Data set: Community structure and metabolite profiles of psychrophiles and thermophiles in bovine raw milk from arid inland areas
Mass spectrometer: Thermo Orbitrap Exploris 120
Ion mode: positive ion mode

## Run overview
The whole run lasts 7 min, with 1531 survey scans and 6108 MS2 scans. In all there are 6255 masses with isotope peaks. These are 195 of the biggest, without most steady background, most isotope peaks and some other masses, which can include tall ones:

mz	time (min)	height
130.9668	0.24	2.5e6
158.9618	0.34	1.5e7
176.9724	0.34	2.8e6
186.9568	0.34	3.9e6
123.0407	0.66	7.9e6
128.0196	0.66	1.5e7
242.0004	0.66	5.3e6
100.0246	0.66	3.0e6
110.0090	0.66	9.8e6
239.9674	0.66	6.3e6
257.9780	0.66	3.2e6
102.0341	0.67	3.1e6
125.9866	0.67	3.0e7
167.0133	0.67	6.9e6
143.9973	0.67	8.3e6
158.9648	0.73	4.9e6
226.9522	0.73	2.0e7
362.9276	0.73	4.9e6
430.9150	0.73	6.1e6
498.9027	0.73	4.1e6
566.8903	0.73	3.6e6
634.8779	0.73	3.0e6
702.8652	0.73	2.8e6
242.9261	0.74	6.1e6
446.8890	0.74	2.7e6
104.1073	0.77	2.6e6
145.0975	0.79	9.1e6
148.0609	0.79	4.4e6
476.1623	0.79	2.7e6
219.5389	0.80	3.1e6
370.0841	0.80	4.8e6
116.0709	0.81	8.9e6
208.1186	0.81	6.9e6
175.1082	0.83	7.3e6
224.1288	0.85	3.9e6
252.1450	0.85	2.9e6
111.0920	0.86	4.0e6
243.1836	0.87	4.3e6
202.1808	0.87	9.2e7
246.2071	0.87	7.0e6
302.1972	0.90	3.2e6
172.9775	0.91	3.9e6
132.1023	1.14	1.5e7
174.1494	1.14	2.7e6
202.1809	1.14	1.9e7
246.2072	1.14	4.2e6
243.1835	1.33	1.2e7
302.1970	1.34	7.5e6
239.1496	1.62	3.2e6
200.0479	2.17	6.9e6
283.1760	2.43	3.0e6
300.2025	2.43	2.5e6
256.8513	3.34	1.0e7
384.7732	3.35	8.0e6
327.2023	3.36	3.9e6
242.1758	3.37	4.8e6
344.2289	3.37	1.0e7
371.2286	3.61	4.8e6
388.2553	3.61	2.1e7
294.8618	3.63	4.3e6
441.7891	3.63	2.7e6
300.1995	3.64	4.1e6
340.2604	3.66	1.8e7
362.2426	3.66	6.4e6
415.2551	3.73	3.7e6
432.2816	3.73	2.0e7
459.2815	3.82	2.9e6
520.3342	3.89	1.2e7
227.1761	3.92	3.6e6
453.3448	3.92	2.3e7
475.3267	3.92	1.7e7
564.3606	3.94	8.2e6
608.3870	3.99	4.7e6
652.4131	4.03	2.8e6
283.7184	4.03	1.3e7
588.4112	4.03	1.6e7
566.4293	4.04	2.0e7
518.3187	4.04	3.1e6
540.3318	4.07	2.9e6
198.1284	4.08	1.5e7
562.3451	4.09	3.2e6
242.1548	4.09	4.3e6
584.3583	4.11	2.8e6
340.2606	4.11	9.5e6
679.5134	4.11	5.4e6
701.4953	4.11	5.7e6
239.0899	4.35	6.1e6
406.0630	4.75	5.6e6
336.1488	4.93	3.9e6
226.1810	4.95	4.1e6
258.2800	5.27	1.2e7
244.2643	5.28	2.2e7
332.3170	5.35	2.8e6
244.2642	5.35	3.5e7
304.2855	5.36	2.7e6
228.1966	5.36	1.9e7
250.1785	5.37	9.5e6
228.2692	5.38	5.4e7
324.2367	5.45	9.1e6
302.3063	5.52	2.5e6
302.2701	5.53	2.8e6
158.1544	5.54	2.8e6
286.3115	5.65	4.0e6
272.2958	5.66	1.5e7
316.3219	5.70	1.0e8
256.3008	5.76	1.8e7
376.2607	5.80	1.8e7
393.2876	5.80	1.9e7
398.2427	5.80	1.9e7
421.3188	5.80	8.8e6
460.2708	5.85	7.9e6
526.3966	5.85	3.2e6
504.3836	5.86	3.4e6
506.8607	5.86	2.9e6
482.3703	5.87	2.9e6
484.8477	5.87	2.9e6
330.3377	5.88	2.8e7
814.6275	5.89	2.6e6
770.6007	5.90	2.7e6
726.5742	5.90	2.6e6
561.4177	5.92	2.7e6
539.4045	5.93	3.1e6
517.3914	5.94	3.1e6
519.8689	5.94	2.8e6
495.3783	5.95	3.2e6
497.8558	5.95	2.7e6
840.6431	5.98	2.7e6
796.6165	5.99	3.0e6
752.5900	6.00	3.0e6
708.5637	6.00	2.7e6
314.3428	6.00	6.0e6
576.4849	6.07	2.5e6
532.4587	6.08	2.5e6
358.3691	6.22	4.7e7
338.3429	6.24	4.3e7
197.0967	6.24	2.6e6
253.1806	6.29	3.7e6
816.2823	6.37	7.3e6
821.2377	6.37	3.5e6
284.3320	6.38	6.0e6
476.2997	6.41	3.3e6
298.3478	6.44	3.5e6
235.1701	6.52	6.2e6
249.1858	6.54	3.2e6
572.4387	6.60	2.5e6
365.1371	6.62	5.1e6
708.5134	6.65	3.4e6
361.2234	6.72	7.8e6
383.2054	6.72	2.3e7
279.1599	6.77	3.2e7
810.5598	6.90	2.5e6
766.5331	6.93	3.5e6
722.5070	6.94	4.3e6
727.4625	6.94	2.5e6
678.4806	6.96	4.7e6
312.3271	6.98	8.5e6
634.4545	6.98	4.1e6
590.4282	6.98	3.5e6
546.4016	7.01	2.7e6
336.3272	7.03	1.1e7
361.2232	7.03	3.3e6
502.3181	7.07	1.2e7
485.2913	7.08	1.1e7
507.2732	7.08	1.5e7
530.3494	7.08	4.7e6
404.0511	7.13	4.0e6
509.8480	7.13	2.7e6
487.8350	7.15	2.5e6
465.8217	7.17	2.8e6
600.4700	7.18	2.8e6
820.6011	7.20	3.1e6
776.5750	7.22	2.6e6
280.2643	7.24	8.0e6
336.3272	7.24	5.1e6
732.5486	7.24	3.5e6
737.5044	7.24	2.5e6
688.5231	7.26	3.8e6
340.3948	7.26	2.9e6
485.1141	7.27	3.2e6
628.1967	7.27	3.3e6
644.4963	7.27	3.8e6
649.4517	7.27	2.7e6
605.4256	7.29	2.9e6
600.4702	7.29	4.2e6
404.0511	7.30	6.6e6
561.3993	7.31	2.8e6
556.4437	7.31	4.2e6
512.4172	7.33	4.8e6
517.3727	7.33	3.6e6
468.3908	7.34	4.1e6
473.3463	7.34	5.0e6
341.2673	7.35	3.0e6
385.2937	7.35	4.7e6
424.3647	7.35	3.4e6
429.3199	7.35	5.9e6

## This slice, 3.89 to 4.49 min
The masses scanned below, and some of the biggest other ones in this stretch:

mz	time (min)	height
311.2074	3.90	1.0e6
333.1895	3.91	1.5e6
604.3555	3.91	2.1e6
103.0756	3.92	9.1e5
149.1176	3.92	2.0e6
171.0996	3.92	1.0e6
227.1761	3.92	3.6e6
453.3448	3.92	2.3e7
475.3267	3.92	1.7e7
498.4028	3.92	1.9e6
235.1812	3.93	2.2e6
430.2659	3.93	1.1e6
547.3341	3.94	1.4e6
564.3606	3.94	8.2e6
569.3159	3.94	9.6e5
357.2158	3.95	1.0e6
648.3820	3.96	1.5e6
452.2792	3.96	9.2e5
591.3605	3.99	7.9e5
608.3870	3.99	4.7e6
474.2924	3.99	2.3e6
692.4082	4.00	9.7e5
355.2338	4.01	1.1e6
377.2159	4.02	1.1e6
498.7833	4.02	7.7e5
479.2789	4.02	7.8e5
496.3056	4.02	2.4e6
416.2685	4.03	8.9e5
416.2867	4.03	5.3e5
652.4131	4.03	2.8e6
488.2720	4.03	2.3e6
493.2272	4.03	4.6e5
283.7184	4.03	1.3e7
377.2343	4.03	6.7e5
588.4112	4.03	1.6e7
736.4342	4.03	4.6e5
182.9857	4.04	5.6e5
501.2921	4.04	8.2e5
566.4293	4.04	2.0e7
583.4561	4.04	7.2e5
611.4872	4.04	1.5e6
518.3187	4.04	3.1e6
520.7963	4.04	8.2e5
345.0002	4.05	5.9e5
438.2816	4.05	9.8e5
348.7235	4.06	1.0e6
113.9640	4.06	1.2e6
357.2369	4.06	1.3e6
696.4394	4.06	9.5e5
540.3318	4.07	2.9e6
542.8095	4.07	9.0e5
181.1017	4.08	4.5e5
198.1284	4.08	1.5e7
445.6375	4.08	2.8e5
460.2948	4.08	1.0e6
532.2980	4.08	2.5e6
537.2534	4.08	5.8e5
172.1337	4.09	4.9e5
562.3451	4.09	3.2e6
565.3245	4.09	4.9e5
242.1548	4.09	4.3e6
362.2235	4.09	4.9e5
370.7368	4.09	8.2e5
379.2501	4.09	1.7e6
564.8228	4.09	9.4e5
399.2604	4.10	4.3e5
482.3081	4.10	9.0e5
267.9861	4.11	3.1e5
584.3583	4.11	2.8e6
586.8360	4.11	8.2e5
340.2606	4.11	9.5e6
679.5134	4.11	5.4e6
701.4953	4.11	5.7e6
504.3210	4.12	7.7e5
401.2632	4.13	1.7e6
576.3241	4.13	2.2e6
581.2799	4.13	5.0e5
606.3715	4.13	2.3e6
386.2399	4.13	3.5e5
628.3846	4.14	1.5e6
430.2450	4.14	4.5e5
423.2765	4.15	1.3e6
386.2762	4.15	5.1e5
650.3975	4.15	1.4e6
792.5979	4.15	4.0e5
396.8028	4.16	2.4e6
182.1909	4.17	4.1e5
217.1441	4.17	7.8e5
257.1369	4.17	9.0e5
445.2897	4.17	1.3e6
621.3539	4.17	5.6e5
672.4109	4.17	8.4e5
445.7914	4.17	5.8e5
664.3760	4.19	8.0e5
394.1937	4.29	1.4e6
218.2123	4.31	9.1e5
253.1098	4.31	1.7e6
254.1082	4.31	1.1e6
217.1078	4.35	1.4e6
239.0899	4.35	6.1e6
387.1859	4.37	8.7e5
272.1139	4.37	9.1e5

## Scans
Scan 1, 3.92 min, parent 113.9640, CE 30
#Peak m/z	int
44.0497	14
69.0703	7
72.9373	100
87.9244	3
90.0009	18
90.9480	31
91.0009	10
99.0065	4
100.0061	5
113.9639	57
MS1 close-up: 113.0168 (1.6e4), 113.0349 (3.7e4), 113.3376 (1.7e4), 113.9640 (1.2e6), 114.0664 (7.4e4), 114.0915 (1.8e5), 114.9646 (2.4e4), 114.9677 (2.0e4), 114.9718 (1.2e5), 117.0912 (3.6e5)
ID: Reads as iron adduct ion (FeC2H4NO+). Confidence 0.97.

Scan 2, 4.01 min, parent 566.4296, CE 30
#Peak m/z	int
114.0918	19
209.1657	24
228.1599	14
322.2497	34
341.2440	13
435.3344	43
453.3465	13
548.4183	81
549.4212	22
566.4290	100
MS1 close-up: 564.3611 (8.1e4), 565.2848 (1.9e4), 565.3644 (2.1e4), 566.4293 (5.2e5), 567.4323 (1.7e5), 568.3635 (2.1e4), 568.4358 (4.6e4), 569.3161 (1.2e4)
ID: Tentative composition C30H56N5O5+. Confidence 0.85.
Annotated peaks:
  566.4290 = C30H56N5O5+ (precursor)
  548.4183 = C30H54N5O4+ (loss of H2O)
  435.3344 = C24H43N4O3+ (loss of C6H13NO2)
  341.2440 = C18H33N2O4+
  322.2497 = C18H32N3O2+
  228.1599 = C12H22NO3+
  209.1657 = C12H21N2O+
  114.0918 = C6H12NO+

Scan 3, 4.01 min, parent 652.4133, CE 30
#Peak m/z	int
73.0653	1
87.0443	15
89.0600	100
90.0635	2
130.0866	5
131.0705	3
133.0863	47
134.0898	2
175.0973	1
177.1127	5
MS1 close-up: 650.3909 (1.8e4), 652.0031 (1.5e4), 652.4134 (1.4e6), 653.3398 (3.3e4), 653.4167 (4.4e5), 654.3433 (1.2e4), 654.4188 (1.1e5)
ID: Tentative: HO-PEG14-OH (C28H58O15, [M+NH4]+), C(COCCOCCO)OCCOCCOCCOCCOCCOCCOCCOCCOCCOCCOCCO, or a close isomer.
Annotated peaks:
  177.1127 = C8H17O4+
  175.0973 = C8H15O4+
  133.0863 = C6H13O3+
  131.0705 = C6H11O3+
  89.0600 = C4H9O2+
  87.0443 = C4H7O2+
  73.0653 = C4H9O+

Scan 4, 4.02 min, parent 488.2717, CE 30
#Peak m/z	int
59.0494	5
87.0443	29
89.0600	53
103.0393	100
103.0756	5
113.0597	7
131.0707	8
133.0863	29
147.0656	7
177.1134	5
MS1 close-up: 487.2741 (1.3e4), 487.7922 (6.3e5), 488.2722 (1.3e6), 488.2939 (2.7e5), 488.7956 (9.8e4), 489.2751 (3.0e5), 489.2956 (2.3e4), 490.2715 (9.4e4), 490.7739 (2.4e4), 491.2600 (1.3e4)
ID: C20H42NO12+; most likely C20H38O12 as [M+NH4]+. No structure assigned. Confidence 0.96. Likely class: Carboxylic acids and derivatives.
Annotated peaks:
  177.1134 = C8H17O4+
  147.0656 = C6H11O4+
  133.0863 = C6H13O3+
  131.0707 = C6H11O3+
  113.0597 = C6H9O2+
  103.0756 = C5H11O2+
  103.0393 = C4H7O3+
  89.0600 = C4H9O2+
  87.0443 = C4H7O2+
  59.0494 = C3H7O+
Possible structures for C20H38O12 [M+NH4]+ (probability):
  25% COC(=O)CCOCCOCCOCCOCCOCCOCCOCCOCC(=O)O
  17% CC(=O)OCCOCCOCCOCCOCCOCCOCCOCCOCC(=O)O
  3% O=CCOCCOCCOCCOCCOCCOCCOCCOCCOCC(=O)O (in silico)
  55% something else

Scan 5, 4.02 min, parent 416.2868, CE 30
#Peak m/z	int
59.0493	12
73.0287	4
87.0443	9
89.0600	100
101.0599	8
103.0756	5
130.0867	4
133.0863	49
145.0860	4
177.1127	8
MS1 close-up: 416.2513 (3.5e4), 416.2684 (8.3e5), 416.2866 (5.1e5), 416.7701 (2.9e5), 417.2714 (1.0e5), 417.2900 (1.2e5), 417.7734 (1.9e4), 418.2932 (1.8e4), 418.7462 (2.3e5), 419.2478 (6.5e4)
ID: C18H42NO9+; most likely C18H38O9 as [M+NH4]+. No structure assigned. Confidence 0.98. Likely class: Organooxygen compounds.
Annotated peaks:
  177.1127 = C8H17O4+
  145.0860 = C7H13O3+
  133.0863 = C6H13O3+
  103.0756 = C5H11O2+
  101.0599 = C5H9O2+
  89.0600 = C4H9O2+
  87.0443 = C4H7O2+
  73.0287 = C3H5O2+
  59.0493 = C3H7O+
Possible structures for C18H38O9 [M+NH4]+ (probability):
  13% CC(O)COC(C)COCCOCCOCCOCCOCCOCCO (in silico)
  5% COCCOCCOCCOCCOCCOCCOCCOCCCO
  5% COCCOCCOCCOCCOCCOCCOCCOCCOC
  3% CC(CO)OCC(C)OCCOCCOCCOCCOCCOCCO (in silico)
  74% something else

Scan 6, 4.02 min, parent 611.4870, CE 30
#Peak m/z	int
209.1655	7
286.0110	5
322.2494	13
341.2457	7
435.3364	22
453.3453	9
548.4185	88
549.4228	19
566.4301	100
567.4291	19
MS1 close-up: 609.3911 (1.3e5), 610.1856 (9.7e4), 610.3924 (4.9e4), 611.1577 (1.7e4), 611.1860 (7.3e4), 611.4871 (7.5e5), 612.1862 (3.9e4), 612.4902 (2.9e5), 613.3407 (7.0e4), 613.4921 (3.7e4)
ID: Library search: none. No confident formula. Mass differences fit C2H7N to 566.4301.

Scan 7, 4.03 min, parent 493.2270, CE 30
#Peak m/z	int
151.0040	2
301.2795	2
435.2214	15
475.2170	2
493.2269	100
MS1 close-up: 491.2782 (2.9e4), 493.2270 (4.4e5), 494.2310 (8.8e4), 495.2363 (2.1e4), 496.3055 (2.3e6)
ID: Elutes with scan 4, and the two masses fit one molecule, C20H38O12, as [M+NH4]+ there and [M+Na]+ here. That would make the ion C20H38NaO12+.
Annotated peaks:
  493.2269 = C20H38NaO12+ (precursor)
  475.2170 = C20H36NaO11+ (loss of H2O)
  435.2214 = C18H36NaO10+ (loss of C2H2O2)

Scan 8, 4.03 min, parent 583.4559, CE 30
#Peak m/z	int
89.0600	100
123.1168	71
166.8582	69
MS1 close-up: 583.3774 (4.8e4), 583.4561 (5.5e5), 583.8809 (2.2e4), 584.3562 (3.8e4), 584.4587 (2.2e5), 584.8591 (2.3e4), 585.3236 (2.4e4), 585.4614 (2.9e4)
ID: Tentative composition C30H59N6O5+. Another ion of the same compound would help confirm this. Confidence 0.83.
Annotated peaks:
  123.1168 = C9H15+

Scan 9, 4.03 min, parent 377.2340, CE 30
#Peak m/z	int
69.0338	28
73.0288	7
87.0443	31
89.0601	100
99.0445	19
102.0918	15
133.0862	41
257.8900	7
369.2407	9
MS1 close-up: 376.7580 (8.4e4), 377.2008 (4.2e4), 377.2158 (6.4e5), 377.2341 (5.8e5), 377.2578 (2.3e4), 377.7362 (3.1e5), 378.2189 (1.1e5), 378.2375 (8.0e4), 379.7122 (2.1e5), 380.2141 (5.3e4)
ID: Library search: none. No confident formula. Low-mass fragments fit 133.0862 C6H13O3+, 102.0918 C5H12NO+, 99.0445 C5H7O2+, 89.0601 C4H9O2+, 87.0443 C4H7O2+, 73.0288 C3H5O2+, 69.0338 C4H5O+. The spectrum may be mixed.

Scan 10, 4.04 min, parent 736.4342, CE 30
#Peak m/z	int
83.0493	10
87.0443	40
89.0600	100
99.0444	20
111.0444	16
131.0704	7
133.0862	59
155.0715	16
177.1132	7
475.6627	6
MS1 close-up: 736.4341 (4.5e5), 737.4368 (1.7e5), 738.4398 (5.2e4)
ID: C32H66NO17+; most likely C32H62O17 as [M+NH4]+. No structure assigned. Confidence 0.85.
Annotated peaks:
  177.1132 = C8H17O4+
  155.0715 = C8H11O3+
  133.0862 = C6H13O3+
  131.0704 = C6H11O3+
  111.0444 = C6H7O2+
  99.0444 = C5H7O2+
  89.0600 = C4H9O2+
  87.0443 = C4H7O2+
  83.0493 = C5H7O+
Possible structures for C32H62O17 [M+NH4]+ (probability):
  12% OCCOCCOCCOCCOCCOCCOCCOC1COC2C(OCCOCCOCCOCCOCCOCCO)COC12 (in silico)
  88% something else

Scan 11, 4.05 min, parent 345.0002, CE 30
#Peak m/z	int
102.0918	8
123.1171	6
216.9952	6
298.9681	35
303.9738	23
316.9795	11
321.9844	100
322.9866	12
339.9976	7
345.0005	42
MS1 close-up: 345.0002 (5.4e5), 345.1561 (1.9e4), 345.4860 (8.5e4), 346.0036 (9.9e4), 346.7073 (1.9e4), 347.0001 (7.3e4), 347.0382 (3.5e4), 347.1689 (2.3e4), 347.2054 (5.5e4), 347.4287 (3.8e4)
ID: Likely inorganic or metal-containing ion. Confidence 0.80.

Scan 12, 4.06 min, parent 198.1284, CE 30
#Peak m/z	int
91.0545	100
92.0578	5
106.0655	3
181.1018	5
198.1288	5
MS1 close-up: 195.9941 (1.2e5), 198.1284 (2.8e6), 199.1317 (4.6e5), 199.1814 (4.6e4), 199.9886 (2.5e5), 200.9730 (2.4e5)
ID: The ion is C14H16N+. Confidence 1.00. Likely class: Benzene and substituted derivatives.
Annotated peaks:
  198.1288 = C14H16N+ (precursor)
  181.1018 = C14H13+ (loss of NH3)
  91.0545 = C7H7+ (loss of C7H9N)

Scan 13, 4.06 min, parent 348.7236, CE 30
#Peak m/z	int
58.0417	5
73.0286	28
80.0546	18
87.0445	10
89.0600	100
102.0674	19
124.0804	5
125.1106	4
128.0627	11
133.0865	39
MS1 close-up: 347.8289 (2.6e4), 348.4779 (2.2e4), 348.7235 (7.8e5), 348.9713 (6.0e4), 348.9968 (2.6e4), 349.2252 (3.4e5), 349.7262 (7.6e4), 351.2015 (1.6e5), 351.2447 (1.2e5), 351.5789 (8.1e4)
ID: Likely multiply charged ion. Another ion of the same compound would help confirm this. Confidence 0.90.

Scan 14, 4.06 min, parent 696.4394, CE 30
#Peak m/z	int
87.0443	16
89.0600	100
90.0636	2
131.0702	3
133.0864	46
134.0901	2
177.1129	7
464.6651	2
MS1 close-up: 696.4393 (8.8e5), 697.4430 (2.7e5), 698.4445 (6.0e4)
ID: [M+NH4]+ of C30H62O16, probably HO-PEG15-OH, OCCOCCOCCOCCOCCOCCOCCOCCOCCOCCOCCOCCOCCOCCOCCO. Confidence 0.89. Likely class: Organooxygen compounds.
Annotated peaks:
  177.1129 = C8H17O4+ (*CCOCCOCCOCCO)
  133.0864 = C6H13O3+ (*CCOCCOCCO)
  89.0600 = C4H9O2+ (*CCOCCO)
  87.0443 = C4H7O2+
Possible structures for C30H62O16 [M+NH4]+ (probability):
  89% HO-PEG15-OH, OCCOCCOCCOCCOCCOCCOCCOCCOCCOCCOCCOCCOCCOCCOCCO
  11% something else

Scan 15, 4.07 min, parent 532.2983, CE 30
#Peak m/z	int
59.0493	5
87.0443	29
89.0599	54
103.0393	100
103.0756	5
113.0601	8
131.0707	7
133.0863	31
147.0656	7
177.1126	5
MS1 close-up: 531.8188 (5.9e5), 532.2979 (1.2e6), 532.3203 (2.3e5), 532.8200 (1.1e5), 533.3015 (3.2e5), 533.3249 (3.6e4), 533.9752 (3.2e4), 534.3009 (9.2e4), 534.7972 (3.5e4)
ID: C22H46NO13+; most likely C22H42O13 as [M+NH4]+. No structure assigned. Confidence 0.98. Likely class: Carboxylic acids and derivatives.
Annotated peaks:
  177.1126 = C8H17O4+
  147.0656 = C6H11O4+
  133.0863 = C6H13O3+
  131.0707 = C6H11O3+
  113.0601 = C6H9O2+
  103.0756 = C5H11O2+
  103.0393 = C4H7O3+
  89.0599 = C4H9O2+
  87.0443 = C4H7O2+
  59.0493 = C3H7O+
Possible structures for C22H42O13 [M+NH4]+ (probability):
  26% COC(=O)CCOCCOCCOCCOCCOCCOCCOCCOCCOCC(=O)O
  14% O=CCOCCOCCOCCOCCOCCOCCOCCOCCOCCOCC(=O)O
  9% CC(=O)OCCOCCOCCOCCOCCOCCOCCOCCOCCOCC(=O)O
  51% something else

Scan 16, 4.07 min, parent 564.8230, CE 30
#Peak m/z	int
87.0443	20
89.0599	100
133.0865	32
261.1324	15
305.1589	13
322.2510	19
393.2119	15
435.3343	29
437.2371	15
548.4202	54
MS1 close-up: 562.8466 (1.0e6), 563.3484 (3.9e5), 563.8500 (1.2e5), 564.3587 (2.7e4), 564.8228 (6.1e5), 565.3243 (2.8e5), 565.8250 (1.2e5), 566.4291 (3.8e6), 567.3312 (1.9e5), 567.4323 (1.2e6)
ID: Likely multiply charged ion. Another ion of the same compound would help confirm this. Confidence 0.90.

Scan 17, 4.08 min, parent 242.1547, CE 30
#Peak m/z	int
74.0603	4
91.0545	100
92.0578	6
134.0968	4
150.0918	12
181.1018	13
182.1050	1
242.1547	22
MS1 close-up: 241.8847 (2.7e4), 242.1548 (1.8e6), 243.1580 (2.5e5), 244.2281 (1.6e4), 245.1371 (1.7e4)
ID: The ion is C16H20NO+. Confidence 1.00. Likely class: Benzene and substituted derivatives.
Annotated peaks:
  242.1547 = C16H20NO+ (precursor)
  181.1018 = C14H13+ (loss of C2H7NO)
  150.0918 = C9H12NO+ (loss of C7H8)
  91.0545 = C7H7+ (loss of C9H13NO)

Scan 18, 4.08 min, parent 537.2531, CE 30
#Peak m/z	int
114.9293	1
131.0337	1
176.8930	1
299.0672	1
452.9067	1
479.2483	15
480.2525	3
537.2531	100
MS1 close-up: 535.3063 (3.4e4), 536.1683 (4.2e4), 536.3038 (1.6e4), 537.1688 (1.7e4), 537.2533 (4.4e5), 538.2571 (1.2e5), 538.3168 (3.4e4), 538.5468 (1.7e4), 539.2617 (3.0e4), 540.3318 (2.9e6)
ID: Elutes with scan 15, and the two masses fit one molecule, C22H42O13, as [M+NH4]+ there and [M+Na]+ here. The ion is then C22H42NaO13+.
Annotated peaks:
  537.2531 = C22H42NaO13+ (precursor)
  479.2483 = C20H40NaO11+ (loss of C2H2O2)
  131.0337 = C5H7O4+

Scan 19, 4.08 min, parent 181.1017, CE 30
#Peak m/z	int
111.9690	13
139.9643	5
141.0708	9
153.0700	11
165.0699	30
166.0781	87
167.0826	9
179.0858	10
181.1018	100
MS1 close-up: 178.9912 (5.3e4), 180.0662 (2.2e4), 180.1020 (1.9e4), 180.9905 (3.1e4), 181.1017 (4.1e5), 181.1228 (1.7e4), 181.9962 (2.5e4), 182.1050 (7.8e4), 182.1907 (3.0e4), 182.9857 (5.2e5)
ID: Appears at about the same time as scan 17, which has this ion among its fragments, so it may be a piece formed before the scan. From this scan alone: The ion is C14H13+. Confidence 1.00.
Annotated peaks:
  181.1018 = C14H13+ (precursor)
  166.0781 = C13H10+•
  165.0699 = C13H9+ (loss of CH4)
  153.0700 = C12H9+ (loss of C2H4)
  141.0708 = C11H9+ (loss of C3H4)

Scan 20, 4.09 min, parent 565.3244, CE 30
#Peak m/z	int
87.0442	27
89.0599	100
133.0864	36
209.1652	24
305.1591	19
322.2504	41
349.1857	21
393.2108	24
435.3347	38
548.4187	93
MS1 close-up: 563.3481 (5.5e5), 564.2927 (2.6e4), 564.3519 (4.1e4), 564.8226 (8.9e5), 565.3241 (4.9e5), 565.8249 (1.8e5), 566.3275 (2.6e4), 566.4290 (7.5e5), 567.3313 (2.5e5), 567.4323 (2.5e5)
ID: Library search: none. No confident formula. Low-mass fragments fit 133.0864 C6H13O3+, 89.0599 C4H9O2+, 87.0442 C4H7O2+. The spectrum may be mixed.

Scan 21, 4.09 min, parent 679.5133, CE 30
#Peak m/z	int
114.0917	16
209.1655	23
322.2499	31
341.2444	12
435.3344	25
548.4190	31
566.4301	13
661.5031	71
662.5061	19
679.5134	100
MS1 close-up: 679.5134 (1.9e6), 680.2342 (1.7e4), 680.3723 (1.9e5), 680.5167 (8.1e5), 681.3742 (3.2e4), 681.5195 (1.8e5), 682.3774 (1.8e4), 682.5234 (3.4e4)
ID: Tentative composition C36H67N6O6+. Confidence 0.81. Likely class: Lactams.
Annotated peaks:
  679.5134 = C36H67N6O6+ (precursor)
  661.5031 = C36H65N6O5+ (loss of H2O)
  566.4301 = C30H56N5O5+ (loss of C6H11NO)
  548.4190 = C30H54N5O4+ (loss of C6H13NO2)
  435.3344 = C24H43N4O3+
  341.2444 = C18H33N2O4+
  322.2499 = C18H32N3O2+
  209.1655 = C12H21N2O+
  114.0917 = C6H12NO+

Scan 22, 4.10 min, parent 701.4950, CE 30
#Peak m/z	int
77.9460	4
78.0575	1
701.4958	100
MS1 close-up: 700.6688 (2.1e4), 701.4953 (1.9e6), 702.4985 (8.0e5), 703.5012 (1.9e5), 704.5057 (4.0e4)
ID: Tentative composition C36H66N6NaO6+. Another ion of the same compound would help confirm this.

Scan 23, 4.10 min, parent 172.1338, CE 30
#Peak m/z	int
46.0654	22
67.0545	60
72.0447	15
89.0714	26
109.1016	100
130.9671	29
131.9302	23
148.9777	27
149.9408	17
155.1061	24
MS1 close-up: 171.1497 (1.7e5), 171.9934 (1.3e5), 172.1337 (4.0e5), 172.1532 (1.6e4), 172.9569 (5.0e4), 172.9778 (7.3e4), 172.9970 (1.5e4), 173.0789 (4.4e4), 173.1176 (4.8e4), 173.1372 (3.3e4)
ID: The ion is C9H18NO2+. A better scan would help confirm this. Confidence 0.94.
Annotated peaks:
  109.1016 = C8H13+ (loss of CH5NO2)
  72.0447 = C3H6NO+ (loss of C6H12O)
  67.0545 = C5H7+ (loss of C4H11NO2)
  46.0654 = C2H8N+ (loss of C7H10O2)
Possible structures for C9H17NO2 [M+H]+ (probability):
  12% gabapentin, NCC1(CC(=O)O)CCCCC1
  88% something else

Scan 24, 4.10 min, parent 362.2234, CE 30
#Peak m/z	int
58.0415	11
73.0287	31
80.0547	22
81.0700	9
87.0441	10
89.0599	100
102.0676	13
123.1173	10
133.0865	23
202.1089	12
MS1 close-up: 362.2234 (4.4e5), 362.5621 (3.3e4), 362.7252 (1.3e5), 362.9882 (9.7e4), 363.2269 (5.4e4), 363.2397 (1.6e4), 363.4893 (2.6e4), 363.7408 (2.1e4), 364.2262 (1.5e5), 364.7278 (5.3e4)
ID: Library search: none. No confident formula. Low-mass fragments fit 133.0865 C6H13O3+, 123.1173 C9H15+, 89.0599 C4H9O2+, 87.0441 C4H7O2+, 81.0700 C6H9+, 73.0287 C3H5O2+.

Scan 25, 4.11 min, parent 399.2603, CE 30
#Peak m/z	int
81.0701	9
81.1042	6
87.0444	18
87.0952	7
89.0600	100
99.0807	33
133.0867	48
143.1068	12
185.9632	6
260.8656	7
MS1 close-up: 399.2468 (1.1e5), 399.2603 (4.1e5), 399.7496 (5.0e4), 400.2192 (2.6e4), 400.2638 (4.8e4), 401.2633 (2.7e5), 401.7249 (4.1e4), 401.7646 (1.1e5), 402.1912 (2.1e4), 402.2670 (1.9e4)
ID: C18H39O9+; most likely C18H38O9 as [M+H]+. No structure assigned. Confidence 0.96. Likely class: Organooxygen compounds.
Annotated peaks:
  143.1068 = C8H15O2+
  133.0867 = C6H13O3+
  99.0807 = C6H11O+
  89.0600 = C4H9O2+
  87.0444 = C4H7O2+
  81.0701 = C6H9+
Possible structures for C18H38O9 [M+H]+ (probability):
  8% CCC(CO)(COCCOCCOCCO)COCCOCCOCCO (in silico)
  5% CCC(COCCOCCO)(COCCOCCO)COCCOCCO
  87% something else

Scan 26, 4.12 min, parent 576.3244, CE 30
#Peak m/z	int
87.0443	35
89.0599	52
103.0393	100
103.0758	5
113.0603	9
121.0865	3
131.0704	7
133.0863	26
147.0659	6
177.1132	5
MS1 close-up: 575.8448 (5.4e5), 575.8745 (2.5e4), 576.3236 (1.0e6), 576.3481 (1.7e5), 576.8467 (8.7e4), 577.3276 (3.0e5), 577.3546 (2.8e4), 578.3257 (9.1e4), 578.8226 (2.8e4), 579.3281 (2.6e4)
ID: C24H50NO14+; most likely C24H46O14 as [M+NH4]+. No structure assigned. Confidence 0.82. Likely class: Carboxylic acids and derivatives.
Annotated peaks:
  177.1132 = C8H17O4+
  147.0659 = C6H11O4+
  133.0863 = C6H13O3+
  131.0704 = C6H11O3+
  113.0603 = C6H9O2+
  103.0758 = C5H11O2+
  103.0393 = C4H7O3+
  89.0599 = C4H9O2+
  87.0443 = C4H7O2+
Possible structures for C24H46O14 [M+NH4]+ (probability):
  27% COC(=O)CCOCCOCCOCCOCCOCCOCCOCCOCCOCCOCC(=O)O
  14% O=CCOCCOCCOCCOCCOCCOCCOCCOCCOCCOCCOCC(=O)O
  14% CC(=O)OCCOCCOCCOCCOCCOCCOCCOCCOCCOCCOCC(=O)O
  4% COC(=O)COCCOCCOCCOCCOCCOCCOCCOCCOCCOCC(=O)OC
  41% something else

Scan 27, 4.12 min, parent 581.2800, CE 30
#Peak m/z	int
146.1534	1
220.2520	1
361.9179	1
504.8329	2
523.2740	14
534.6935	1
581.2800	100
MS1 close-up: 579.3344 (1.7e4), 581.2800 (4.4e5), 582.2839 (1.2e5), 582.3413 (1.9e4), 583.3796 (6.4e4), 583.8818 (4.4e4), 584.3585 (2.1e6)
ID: Elutes with scan 26, and together they fit one molecule, C24H46O14, as [M+NH4]+ there and [M+Na]+ here. That would make the ion C24H46NaO14+.
Annotated peaks:
  581.2800 = C24H46NaO14+ (precursor)
  523.2740 = C22H44NaO12+ (loss of C2H2O2)

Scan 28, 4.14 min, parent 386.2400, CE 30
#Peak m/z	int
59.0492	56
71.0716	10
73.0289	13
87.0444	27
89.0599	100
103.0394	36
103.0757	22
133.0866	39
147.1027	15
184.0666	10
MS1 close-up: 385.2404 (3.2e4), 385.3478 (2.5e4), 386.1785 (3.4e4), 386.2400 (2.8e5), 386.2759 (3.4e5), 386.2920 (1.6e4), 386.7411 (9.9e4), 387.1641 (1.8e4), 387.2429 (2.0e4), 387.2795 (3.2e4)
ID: C16H36NO9+; most likely C16H32O9 as [M+NH4]+. No structure assigned. Confidence 0.96. Likely class: Carboxylic acids and derivatives.
Annotated peaks:
  147.1027 = C7H15O3+
  133.0866 = C6H13O3+
  103.0757 = C5H11O2+
  103.0394 = C4H7O3+
  89.0599 = C4H9O2+
  87.0444 = C4H7O2+
  73.0289 = C3H5O2+
  59.0492 = C3H7O+
Possible structures for C16H32O9 [M+NH4]+ (probability):
  50% COCCOCCOCCOCCOCCOCCOCC(=O)OC
  8% COCCOCCOCCOCCOCCOCCOCCC(=O)O
  42% something else

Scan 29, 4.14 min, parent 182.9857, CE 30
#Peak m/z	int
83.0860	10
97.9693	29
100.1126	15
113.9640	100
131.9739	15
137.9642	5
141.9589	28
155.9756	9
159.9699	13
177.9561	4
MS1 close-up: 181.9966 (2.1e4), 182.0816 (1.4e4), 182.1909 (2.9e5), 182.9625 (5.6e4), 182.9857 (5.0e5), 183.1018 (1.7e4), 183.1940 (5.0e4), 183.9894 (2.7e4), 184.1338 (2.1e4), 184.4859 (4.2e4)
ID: Likely inorganic or metal-containing ion. Confidence 0.80.

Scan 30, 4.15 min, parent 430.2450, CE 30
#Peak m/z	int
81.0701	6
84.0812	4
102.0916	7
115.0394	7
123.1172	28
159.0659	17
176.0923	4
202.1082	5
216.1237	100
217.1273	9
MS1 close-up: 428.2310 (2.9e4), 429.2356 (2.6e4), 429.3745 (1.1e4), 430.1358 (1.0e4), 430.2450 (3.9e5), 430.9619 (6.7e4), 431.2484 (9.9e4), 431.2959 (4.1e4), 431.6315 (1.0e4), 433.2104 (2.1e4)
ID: [M+H]+ of C21H35NO8, probably COC(=O)CCC(=O)OCCN1C(C)(C)CC(OC(=O)CCC(=O)OC)CC1(C)C. Confidence 0.78. Likely class: Carboxylic acids and derivatives.
Annotated peaks:
  216.1237 = C10H18NO4+
  202.1082 = C9H16NO4+
  176.0923 = C7H14NO4+
  159.0659 = C7H11O4+ (*CCOC(=O)CCC(=O)OC)
  123.1172 = C9H15+
  115.0394 = C5H7O3+ (*C(=O)CCC(=O)OC)
  102.0916 = C5H12NO+
  84.0812 = C5H10N+ tetrahydropyridinium (piperidine type)
  81.0701 = C6H9+
Possible structures for C21H35NO8 [M+H]+ (probability):
  78% COC(=O)CCC(=O)OCCN1C(C)(C)CC(OC(=O)CCC(=O)OC)CC1(C)C
  22% something else

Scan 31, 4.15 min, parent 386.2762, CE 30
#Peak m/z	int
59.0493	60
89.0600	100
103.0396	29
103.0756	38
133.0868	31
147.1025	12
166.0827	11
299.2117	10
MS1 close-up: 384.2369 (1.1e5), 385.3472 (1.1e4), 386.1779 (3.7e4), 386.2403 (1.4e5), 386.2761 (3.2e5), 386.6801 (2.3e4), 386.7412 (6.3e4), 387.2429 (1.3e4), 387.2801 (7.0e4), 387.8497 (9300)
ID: C17H40NO8+; most likely C17H36O8 as [M+NH4]+. No structure assigned. Confidence 0.96. Likely class: Organooxygen compounds.
Annotated peaks:
  147.1025 = C7H15O3+
  133.0868 = C6H13O3+
  103.0756 = C5H11O2+
  103.0396 = C4H7O3+
  89.0600 = C4H9O2+
  59.0493 = C3H7O+

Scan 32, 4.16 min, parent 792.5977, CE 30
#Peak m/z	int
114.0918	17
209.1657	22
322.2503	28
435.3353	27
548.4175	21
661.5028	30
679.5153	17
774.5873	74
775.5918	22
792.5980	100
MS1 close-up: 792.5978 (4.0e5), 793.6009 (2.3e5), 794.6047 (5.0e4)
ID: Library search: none. No confident formula. Mass differences fit H2O to 774.5873. Low-mass fragments fit 114.0918 C6H12NO+.

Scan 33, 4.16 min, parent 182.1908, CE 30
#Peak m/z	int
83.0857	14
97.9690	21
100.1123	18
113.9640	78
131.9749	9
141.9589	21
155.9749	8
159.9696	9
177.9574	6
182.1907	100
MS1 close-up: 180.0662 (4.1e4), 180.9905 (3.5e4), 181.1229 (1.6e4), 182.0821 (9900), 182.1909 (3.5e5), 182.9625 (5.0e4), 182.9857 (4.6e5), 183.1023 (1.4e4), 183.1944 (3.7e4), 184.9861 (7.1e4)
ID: The ion is C12H24N+. The spectrum may be mixed.

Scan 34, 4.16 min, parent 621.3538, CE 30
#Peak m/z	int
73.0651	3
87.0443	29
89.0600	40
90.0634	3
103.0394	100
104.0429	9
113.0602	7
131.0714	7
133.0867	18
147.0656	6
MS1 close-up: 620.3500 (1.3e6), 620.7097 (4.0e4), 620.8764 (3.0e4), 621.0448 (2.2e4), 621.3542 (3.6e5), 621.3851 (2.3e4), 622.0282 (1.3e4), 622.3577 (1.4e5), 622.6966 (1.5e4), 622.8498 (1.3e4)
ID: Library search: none. No confident formula. Low-mass fragments fit 147.0656 C6H11O4+, 133.0867 C6H13O3+, 113.0602 C6H9O2+, 103.0394 C4H7O3+, 89.0600 C4H9O2+, 87.0443 C4H7O2+.

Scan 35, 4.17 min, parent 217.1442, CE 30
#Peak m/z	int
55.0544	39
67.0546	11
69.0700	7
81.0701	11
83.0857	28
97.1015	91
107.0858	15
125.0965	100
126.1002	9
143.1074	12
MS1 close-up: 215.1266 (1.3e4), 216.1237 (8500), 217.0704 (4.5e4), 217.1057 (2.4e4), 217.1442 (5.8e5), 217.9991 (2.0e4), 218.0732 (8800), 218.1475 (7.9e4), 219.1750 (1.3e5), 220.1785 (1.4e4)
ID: A weak lead: MG 8:0;O, C11H22O5, [M+H-H2O]+. Confidence 0.77.
Annotated peaks:
  143.1074 = C8H15O2+ (loss of C3H6O2)
  125.0965 = C8H13O+ (loss of C3H8O3)
  107.0858 = C8H11+
  97.1015 = C7H13+ (loss of C4H8O4)
  83.0857 = C6H11+ (loss of C5H10O4)
  81.0701 = C6H9+ (loss of C5H12O4)
  69.0700 = C5H9+ (loss of C6H12O4)
  67.0546 = C5H7+ (loss of C6H14O4)
  55.0544 = C4H7+ (loss of C7H14O4)

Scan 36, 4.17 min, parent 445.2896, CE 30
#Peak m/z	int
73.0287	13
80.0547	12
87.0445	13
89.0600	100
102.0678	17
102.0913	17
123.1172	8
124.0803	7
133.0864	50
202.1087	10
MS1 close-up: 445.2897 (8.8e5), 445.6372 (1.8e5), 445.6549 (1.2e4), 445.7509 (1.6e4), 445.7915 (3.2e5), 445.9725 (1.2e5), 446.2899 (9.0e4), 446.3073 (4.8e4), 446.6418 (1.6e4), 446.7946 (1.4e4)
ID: Likely multiply charged ion. Another ion of the same compound would help confirm this. Confidence 0.90.

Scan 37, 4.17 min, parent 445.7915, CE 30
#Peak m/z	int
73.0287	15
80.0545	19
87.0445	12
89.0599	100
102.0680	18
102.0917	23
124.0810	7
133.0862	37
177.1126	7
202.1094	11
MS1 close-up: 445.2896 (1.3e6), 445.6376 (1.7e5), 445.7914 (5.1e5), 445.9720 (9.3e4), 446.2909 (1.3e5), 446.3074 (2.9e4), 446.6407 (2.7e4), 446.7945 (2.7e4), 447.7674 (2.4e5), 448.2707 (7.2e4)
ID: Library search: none. No confident formula. Low-mass fragments fit 133.0862 C6H13O3+, 102.0917 C5H12NO+, 89.0599 C4H9O2+, 87.0445 C4H7O2+, 73.0287 C3H5O2+. The spectrum may be mixed.

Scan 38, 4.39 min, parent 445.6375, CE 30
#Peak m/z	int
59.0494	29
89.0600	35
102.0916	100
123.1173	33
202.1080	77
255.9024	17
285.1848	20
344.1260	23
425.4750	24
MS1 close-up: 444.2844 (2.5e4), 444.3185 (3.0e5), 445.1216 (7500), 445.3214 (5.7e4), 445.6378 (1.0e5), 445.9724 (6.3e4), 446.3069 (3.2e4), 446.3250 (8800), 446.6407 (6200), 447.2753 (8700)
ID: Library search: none. No confident formula. Low-mass fragments fit 123.1173 C9H15+, 102.0916 C5H12NO+, 89.0600 C4H9O2+, 59.0494 C3H7O+. The spectrum may be mixed.

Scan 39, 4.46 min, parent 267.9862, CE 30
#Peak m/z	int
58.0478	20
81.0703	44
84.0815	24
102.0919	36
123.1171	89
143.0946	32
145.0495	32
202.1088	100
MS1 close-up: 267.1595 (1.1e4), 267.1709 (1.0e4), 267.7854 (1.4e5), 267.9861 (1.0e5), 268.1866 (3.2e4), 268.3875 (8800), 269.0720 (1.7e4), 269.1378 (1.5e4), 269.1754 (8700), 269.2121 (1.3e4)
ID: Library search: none. No confident formula. The spectrum may be mixed.

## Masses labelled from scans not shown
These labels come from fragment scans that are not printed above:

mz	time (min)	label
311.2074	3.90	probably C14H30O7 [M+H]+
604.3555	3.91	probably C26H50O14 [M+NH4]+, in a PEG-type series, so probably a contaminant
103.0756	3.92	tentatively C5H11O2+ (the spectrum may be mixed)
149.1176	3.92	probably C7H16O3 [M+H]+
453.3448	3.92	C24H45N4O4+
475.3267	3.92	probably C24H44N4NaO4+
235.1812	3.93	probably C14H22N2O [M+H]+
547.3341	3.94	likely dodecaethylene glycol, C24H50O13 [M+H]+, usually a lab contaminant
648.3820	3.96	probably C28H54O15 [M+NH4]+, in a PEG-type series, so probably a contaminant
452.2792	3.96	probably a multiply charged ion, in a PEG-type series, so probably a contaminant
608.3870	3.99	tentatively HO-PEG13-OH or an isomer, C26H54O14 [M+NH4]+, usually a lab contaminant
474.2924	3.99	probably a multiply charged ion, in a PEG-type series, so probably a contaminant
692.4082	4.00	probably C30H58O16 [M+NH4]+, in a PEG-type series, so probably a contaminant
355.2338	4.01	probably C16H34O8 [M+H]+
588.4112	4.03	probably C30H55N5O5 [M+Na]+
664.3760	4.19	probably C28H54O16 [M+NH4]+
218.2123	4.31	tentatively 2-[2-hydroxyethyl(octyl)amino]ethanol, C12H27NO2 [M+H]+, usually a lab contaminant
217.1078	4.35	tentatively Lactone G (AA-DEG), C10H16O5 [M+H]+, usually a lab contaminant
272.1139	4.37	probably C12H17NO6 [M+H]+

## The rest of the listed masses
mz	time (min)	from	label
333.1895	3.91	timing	probably [M+Na]+ of the molecule that gives 311.2074 (C14H30O7)
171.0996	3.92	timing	probably [M+Na]+ of the molecule that gives 149.1176 (C7H16O3)
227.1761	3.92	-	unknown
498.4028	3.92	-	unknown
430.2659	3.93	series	probably an ethoxylated polymer, in a series 44.026 Da apart in neutral mass
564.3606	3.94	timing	probably [M+NH4]+ of the molecule that gives 547.3341 (likely dodecaethylene glycol), usually a lab contaminant
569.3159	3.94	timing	probably [M+Na]+ of the molecule that gives 547.3341 (likely dodecaethylene glycol), usually a lab contaminant
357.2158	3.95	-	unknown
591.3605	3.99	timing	probably [M+H]+ of the molecule that gives 608.3870 (tentatively HO-PEG13-OH or an isomer), usually a lab contaminant
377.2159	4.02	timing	probably [M+Na]+ of the molecule that gives 355.2338 (C16H34O8)
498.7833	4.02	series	probably an ethoxylated polymer, in a series 44.026 Da apart in neutral mass
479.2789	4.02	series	probably an ethoxylated polymer, in a series 44.026 Da apart in neutral mass
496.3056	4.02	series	probably an ethoxylated polymer, in a series 44.026 Da apart in neutral mass
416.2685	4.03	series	probably an ethoxylated polymer, in a series 44.026 Da apart in neutral mass
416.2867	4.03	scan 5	probably C18H38O9 [M+NH4]+
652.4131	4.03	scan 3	tentatively HO-PEG14-OH or an isomer, C28H58O15 [M+NH4]+, usually a lab contaminant
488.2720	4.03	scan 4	probably C20H38O12 [M+NH4]+
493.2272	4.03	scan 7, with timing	probably [M+Na]+ of the molecule that gives 488.2720 (C20H38O12)
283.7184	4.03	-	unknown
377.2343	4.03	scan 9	unknown
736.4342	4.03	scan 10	probably C32H62O17 [M+NH4]+, in a PEG-type series, so probably a contaminant
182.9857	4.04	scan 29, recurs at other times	probably an inorganic or metal-containing ion (perhaps background, or a peak's tail)
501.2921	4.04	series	probably an ethoxylated polymer, in a series 44.026 Da apart in neutral mass
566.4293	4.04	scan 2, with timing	probably [M+H]+ of the molecule that gives 588.4112 (C30H55N5O5)
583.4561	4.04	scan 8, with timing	probably [M+NH4]+ of the molecule that gives 588.4112 (C30H55N5O5)
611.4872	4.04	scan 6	unknown
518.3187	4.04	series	probably an ethoxylated polymer, in a series 44.026 Da apart in neutral mass
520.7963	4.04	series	probably an ethoxylated polymer, in a series 44.026 Da apart in neutral mass
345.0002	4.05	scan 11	probably an inorganic or metal-containing ion
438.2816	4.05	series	probably an ethoxylated polymer, in a series 44.026 Da apart in neutral mass
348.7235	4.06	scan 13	probably a multiply charged ion, in a PEG-type series, so probably a contaminant
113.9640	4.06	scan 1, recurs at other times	probably an iron adduct ion (perhaps background, or a peak's tail)
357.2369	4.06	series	probably an ethoxylated polymer, in a series 44.026 Da apart in neutral mass
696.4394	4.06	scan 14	likely HO-PEG15-OH, C30H62O16 [M+NH4]+, usually a lab contaminant
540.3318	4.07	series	probably an ethoxylated polymer, in a series 44.026 Da apart in neutral mass
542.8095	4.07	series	probably an ethoxylated polymer, in a series 44.026 Da apart in neutral mass
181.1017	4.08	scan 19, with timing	C14H13+, probably an in-source fragment of the molecule that gives 242.1548 (C16H20NO+)
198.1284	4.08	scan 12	C14H16N+
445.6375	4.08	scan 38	unknown
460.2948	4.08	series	probably an ethoxylated polymer, in a series 44.026 Da apart in neutral mass
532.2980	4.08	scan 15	probably C22H42O13 [M+NH4]+
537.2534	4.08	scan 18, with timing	probably [M+Na]+ of the molecule that gives 532.2980 (C22H42O13)
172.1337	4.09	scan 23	probably C9H18NO2+
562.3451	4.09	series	probably an ethoxylated polymer, in a series 44.026 Da apart in neutral mass
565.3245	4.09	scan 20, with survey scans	probably an isotope peak of 564.8228
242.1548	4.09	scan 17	C16H20NO+
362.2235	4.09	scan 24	unknown
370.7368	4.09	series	probably an ethoxylated polymer, in a series 44.026 Da apart in neutral mass
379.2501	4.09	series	probably an ethoxylated polymer, in a series 44.026 Da apart in neutral mass
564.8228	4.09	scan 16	probably a multiply charged ion, in a PEG-type series, so probably a contaminant
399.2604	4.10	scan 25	probably C18H38O9 [M+H]+
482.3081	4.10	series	probably an ethoxylated polymer, in a series 44.026 Da apart in neutral mass
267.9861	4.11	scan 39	unknown
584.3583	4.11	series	probably an ethoxylated polymer, in a series 44.026 Da apart in neutral mass
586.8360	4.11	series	probably an ethoxylated polymer, in a series 44.026 Da apart in neutral mass
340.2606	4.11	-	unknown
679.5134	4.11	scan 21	tentatively C36H67N6O6+
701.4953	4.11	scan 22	tentatively C36H66N6NaO6+
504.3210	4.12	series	probably an ethoxylated polymer, in a series 44.026 Da apart in neutral mass
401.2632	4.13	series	probably an ethoxylated polymer, in a series 44.026 Da apart in neutral mass
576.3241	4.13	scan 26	probably C24H46O14 [M+NH4]+
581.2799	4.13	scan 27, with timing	probably [M+Na]+ of the molecule that gives 576.3241 (C24H46O14)
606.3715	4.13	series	probably an ethoxylated polymer, in a series 44.026 Da apart in neutral mass
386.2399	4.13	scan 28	probably C16H32O9 [M+NH4]+
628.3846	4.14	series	probably an ethoxylated polymer, in a series 44.026 Da apart in neutral mass
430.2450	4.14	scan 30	likely COC(=O)CCC(=O)OCCN1C(C)(C)CC(OC(=O)CCC(=O)OC)CC1(C)C, C21H35NO8 [M+H]+, usually a lab contaminant
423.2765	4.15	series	probably an ethoxylated polymer, in a series 44.026 Da apart in neutral mass
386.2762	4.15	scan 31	probably C17H36O8 [M+NH4]+
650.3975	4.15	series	probably an ethoxylated polymer, in a series 44.026 Da apart in neutral mass
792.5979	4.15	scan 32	unknown
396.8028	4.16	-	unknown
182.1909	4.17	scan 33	probably C12H24N+ (the spectrum may be mixed)
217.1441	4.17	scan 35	tentatively MG 8:0;O, C11H22O5 [M+H-H2O]+
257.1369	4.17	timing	probably [M+Na]+ of the molecule that gives 217.1441 (tentatively MG 8:0;O)
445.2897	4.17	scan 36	probably a multiply charged ion, in a PEG-type series, so probably a contaminant
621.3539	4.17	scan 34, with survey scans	probably an isotope peak of 620.3502
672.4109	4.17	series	probably an ethoxylated polymer, in a series 44.026 Da apart in neutral mass
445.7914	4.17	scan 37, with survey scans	probably an isotope peak of 445.2897
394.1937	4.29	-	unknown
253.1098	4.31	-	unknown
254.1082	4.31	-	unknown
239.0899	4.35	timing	probably [M+Na]+ of the molecule that gives 217.1078 (tentatively Lactone G (AA-DEG)), usually a lab contaminant
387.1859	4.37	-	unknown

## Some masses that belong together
- At 3.90 min, 2 masses probably come from one molecule, C14H30O7: 311.2074 [M+H]+ and 333.1895 [M+Na]+.
- At 3.92 min, 2 masses probably come from one molecule, C7H16O3: 149.1176 [M+H]+ and 171.0996 [M+Na]+.
- At 3.94 min, 3 masses probably come from one molecule, likely dodecaethylene glycol (C24H50O13), usually a lab contaminant: 547.3341 [M+H]+, 569.3159 [M+Na]+ and 564.3606 [M+NH4]+.
- At 3.99 min, 2 masses probably come from one molecule, tentatively HO-PEG13-OH or an isomer (C26H54O14), usually a lab contaminant: 608.3870 [M+NH4]+ and 591.3605 [M+H]+.
- At 4.01 min, 2 masses probably come from one molecule, C16H34O8: 355.2338 [M+H]+ and 377.2159 [M+Na]+.
- At 4.03 min, 2 masses probably come from one molecule, C20H38O12: 488.2720 [M+NH4]+ and 493.2272 [M+Na]+.
- At 4.03 min, 3 masses probably come from one molecule, C30H55N5O5: 588.4112 [M+Na]+, 566.4293 [M+H]+ and 583.4561 [M+NH4]+.
- At 4.08 min, 2 masses probably come from one molecule, C22H42O13: 532.2980 [M+NH4]+ and 537.2534 [M+Na]+.
- At 4.13 min, 2 masses probably come from one molecule, C24H46O14: 576.3241 [M+NH4]+ and 581.2799 [M+Na]+.
- At 4.17 min, 2 masses probably come from one molecule, tentatively MG 8:0;O (C11H22O5): 217.1441 [M+H-H2O]+ and 257.1369 [M+Na]+.
- At 4.35 min, 2 masses probably come from one molecule, tentatively Lactone G (AA-DEG) (C10H16O5), usually a lab contaminant: 217.1078 [M+H]+ and 239.0899 [M+Na]+.